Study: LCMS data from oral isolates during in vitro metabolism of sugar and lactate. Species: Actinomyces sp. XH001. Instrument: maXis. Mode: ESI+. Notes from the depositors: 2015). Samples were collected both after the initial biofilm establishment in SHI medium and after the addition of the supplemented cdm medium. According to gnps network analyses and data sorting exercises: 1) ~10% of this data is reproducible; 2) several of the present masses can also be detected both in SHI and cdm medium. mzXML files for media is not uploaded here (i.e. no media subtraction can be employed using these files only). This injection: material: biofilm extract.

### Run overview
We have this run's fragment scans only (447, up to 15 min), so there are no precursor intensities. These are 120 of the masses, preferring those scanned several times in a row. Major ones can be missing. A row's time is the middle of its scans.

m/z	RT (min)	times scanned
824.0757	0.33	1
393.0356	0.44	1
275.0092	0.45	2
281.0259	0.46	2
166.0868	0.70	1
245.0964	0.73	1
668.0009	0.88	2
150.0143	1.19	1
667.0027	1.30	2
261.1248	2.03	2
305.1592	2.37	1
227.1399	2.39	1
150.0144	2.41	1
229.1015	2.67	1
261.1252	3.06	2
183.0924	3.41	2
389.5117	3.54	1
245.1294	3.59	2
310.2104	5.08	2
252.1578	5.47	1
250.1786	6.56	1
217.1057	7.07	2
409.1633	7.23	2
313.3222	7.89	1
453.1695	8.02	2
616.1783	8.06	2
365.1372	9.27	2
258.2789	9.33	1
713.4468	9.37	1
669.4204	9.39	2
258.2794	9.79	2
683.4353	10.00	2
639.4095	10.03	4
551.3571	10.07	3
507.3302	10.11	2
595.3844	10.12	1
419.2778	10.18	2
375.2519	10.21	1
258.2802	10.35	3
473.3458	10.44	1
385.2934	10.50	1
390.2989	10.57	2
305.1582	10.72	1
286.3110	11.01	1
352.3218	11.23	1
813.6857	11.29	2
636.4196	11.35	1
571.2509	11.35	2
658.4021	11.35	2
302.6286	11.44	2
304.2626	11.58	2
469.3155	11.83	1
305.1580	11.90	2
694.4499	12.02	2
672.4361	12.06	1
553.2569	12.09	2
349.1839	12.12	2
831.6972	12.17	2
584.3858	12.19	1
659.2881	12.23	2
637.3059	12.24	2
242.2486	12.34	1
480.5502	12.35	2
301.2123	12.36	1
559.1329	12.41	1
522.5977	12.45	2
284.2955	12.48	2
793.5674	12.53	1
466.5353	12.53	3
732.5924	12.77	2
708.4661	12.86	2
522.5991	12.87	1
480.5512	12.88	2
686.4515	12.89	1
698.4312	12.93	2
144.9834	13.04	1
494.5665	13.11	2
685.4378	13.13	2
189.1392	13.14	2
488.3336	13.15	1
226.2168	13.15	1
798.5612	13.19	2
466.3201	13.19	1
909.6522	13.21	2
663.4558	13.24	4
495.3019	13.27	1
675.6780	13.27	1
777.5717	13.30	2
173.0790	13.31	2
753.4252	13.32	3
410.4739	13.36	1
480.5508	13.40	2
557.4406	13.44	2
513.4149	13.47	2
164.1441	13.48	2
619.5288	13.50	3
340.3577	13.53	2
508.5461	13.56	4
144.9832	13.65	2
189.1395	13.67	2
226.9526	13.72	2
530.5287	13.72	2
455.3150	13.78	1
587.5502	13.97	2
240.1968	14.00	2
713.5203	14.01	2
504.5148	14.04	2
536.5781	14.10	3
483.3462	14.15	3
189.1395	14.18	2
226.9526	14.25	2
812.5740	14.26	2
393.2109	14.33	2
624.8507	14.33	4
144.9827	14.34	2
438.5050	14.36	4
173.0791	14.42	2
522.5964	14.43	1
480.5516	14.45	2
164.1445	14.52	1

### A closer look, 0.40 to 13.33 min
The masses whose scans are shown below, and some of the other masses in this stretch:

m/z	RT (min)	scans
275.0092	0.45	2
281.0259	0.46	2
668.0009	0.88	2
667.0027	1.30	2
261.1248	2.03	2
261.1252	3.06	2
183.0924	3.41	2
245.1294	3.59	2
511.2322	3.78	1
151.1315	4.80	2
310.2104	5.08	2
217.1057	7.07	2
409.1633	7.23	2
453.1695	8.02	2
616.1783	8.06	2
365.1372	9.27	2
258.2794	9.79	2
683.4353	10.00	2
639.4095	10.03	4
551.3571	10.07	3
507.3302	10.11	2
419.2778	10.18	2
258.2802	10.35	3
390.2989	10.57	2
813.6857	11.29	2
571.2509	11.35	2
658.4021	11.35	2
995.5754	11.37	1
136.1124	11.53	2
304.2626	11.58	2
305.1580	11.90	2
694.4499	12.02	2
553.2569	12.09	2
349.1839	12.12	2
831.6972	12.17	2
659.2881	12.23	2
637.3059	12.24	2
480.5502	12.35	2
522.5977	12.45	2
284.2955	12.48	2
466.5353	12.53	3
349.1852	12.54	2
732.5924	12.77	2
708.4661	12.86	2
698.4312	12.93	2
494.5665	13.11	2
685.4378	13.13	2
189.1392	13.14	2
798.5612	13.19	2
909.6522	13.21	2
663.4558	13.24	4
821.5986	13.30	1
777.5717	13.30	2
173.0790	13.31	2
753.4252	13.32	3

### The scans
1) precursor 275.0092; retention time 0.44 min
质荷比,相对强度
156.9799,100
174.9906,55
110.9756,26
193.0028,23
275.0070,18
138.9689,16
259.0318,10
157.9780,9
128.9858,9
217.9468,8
Likely metal adduct ion. This scan alone may not settle the call. Estimated probability 0.81.

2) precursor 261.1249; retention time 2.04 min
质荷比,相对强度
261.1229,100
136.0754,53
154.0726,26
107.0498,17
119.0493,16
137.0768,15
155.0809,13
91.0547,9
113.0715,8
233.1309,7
[M+H]+ of C14H16N2O3; probably cyclo(tyrosyl-prolyl), O=C1NC(Cc2ccc(O)cc2)C(=O)N2CCCC12 or a near isomer. Estimated probability 0.77. Class: Carboxylic acids and derivatives.
Peaks:
261.1229 = C14H17N2O3+ (precursor)
155.0809 = C7H11N2O2+
136.0754 = C8H10NO+
119.0493 = C8H7O+
113.0715 = C5H9N2O+
107.0498 = C7H7O+
91.0547 = C7H7+

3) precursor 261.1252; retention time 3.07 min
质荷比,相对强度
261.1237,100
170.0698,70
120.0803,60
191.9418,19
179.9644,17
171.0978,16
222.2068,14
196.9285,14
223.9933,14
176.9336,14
Best ion formula, uncertain: C14H17N2O3+.

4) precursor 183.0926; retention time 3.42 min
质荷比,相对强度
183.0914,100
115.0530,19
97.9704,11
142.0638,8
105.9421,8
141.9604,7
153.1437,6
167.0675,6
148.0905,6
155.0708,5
Best ion formula, uncertain: C12H11N2+.

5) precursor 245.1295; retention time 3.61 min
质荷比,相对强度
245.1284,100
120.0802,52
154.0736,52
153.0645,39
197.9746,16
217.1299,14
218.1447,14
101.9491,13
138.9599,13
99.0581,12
Likely formula C14H16N2O2 ([M+H]+, ion C14H17N2O2+).

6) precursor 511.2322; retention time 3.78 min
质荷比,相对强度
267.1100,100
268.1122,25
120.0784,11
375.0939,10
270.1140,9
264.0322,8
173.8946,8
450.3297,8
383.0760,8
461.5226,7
Best ion formula, uncertain: C28H32N4NaO4+. Another ion of the same compound would help confirm this. Estimated probability 0.61.
Peaks:
383.0760 = C19H12N4NaO4+
270.1140 = C16H16NO3+

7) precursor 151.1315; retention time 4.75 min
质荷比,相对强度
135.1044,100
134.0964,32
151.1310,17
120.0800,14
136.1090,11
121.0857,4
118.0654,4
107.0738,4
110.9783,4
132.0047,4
Best ion formula, uncertain: C10H16N+. What was isolated is the M+1 isotope of that ion. Estimated probability 0.78.

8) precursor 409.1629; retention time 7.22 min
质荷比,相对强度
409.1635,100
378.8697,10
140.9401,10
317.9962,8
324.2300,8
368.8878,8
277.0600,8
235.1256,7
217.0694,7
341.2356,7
Best ion formula, uncertain: C22H26NaO6+. Another ion of the same compound would help confirm this.

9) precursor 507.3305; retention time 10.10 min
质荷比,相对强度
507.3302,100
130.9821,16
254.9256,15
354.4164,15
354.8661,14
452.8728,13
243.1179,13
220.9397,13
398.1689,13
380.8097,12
Best ion formula, uncertain: C29H47O7+. This scan alone may not settle the call. Much of the strong signal is not assigned to this ion.

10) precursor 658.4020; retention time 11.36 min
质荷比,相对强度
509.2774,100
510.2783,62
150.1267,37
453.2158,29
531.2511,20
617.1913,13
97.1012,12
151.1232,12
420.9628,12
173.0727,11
By mass alone: 151.1232 C9H15N2+, 97.1012 C7H13+. No confident formula. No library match.

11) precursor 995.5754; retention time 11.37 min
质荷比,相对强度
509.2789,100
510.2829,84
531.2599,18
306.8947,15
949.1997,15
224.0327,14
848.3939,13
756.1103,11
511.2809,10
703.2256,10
Likely formula C29H43O4P ([2M+Na]+, ion C58H86NaO8P2+). Another ion of the same compound would help confirm this. Estimated probability 0.73.

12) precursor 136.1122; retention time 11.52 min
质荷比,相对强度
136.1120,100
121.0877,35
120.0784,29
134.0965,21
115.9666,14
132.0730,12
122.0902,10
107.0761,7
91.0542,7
Ion formula C9H14N+; adduct and structure open. This scan alone may not settle the call.

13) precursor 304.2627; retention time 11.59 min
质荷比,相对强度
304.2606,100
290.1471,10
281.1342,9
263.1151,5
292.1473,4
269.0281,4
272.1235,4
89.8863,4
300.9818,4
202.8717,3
Ion formula C18H35NNaO+; adduct and structure open. Another ion of the same compound would help confirm this.

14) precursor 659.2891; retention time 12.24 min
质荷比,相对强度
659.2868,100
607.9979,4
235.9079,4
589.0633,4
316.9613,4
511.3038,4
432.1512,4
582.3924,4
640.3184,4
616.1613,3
Best ion formula, uncertain: C33H50NaO8P2+. Another ion of the same compound would help confirm this.

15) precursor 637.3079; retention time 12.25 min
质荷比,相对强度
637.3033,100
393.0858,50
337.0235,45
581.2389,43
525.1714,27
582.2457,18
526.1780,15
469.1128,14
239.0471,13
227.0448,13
Best ion formula, uncertain: C33H51O8P2+. Estimated probability 0.58.
Structure candidates for C33H50O8P2 [M+H]+, most likely first:
0.47 CC(C)(C)c1ccc(OP2(=O)OCC3(CO2)COP(=O)(Oc2ccc(C(C)(C)C)cc2C(C)(C)C)OC3)c(C(C)(C)C)c1
0.53 something else
Peaks:
637.3033 = C33H51O8P2+ (precursor)
581.2389 = C29H43O8P2+
469.1128 = C21H27O8P2+
393.0858 = C15H23O8P2+
227.0448 = C10H12O4P+

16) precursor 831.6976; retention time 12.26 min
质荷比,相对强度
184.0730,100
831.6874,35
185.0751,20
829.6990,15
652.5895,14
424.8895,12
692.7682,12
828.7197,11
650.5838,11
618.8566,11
A weak lead: SM 42:0;O4, C47H97N2O8P, [M+H-H2O]+. Estimated probability 0.58.
Peaks:
831.6874 = C47H96N2O7P+ (precursor)
184.0730 = C5H15NO4P+

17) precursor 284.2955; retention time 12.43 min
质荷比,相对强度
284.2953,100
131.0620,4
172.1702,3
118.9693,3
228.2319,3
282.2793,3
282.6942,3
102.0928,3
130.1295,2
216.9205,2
Best ion formula, uncertain: C18H38NO+.

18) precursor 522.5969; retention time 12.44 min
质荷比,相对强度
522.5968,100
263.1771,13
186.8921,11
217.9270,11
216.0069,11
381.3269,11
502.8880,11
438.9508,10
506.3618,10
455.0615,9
Best ion formula, uncertain: C36H76N+. This scan alone may not settle the call.

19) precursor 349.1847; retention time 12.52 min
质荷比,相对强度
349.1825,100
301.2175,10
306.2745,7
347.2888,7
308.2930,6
Best ion formula, uncertain: C20H29O3S+.

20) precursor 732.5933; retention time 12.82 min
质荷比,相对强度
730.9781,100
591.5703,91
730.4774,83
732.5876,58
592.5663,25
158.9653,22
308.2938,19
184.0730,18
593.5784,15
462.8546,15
Best ion formula, uncertain: C41H83NO7P+. Much of the strong signal is not assigned to this ion.

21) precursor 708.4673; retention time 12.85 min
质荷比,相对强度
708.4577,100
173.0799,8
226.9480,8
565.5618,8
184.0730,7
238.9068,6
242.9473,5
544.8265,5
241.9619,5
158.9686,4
Best ion formula, uncertain: C39H67NO8P+. This scan alone may not settle the call.

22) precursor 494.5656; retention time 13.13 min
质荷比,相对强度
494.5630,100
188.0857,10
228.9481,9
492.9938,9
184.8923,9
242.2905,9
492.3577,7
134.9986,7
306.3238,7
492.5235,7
Best ion formula, uncertain: C34H72N+. This scan alone may not settle the call.

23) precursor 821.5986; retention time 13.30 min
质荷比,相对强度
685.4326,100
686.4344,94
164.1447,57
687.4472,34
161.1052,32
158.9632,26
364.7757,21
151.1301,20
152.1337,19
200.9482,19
By mass alone: 164.1447 C11H18N+. No confident formula. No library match.

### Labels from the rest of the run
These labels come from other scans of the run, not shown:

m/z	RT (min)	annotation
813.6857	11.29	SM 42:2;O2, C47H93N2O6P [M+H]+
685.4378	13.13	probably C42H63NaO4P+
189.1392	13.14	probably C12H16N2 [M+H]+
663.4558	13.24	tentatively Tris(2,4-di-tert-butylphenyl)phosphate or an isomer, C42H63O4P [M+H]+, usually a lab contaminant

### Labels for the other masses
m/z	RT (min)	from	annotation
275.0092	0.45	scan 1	probably a metal adduct ion
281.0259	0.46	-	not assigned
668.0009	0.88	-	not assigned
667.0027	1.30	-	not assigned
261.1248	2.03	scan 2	likely cyclo(tyrosyl-prolyl) or an isomer, C14H16N2O3 [M+H]+
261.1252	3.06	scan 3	tentatively C14H17N2O3+
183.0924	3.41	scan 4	tentatively C12H11N2+
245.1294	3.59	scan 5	probably C14H16N2O2 [M+H]+
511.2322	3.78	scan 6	tentatively C28H32N4NaO4+
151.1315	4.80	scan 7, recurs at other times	perhaps an isotope peak of C10H16N+ (perhaps background, or a peak's tail)
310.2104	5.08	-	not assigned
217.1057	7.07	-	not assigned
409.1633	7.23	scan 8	tentatively C22H26NaO6+
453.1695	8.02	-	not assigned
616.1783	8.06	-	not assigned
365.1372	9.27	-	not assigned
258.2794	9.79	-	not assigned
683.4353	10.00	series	likely an ethoxylated polymer, one of a series with steps of C2H4O
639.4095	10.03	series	likely an ethoxylated polymer, one of a series with steps of C2H4O
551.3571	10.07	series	likely an ethoxylated polymer, one of a series with steps of C2H4O
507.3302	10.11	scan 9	tentatively C29H47O7+ (the spectrum may be mixed), in a PEG-type series, so probably a contaminant
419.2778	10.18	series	likely an ethoxylated polymer, one of a series with steps of C2H4O
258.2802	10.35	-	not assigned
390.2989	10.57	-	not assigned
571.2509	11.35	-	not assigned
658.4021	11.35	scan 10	not assigned
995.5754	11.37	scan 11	probably C29H43O4P [2M+Na]+
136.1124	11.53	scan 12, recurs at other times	probably C9H14N+ (perhaps background, or a peak's tail)
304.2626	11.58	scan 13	probably C18H35NNaO+
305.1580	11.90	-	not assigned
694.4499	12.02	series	likely an ethoxylated polymer, one of a series with steps of C2H4O
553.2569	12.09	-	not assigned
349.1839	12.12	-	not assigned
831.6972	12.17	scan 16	tentatively SM 42:0;O4, C47H97N2O8P [M+H-H2O]+
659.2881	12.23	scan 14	tentatively C33H50NaO8P2+
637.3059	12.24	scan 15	tentatively C33H51O8P2+
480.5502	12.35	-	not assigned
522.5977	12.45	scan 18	tentatively C36H76N+
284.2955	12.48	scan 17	tentatively C18H38NO+
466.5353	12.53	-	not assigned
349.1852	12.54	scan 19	tentatively C20H29O3S+
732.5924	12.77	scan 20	tentatively C41H83NO7P+ (the spectrum may be mixed)
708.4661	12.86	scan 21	tentatively C39H67NO8P+
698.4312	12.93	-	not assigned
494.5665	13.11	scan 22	tentatively C34H72N+
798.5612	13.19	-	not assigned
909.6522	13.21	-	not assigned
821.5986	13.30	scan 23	not assigned
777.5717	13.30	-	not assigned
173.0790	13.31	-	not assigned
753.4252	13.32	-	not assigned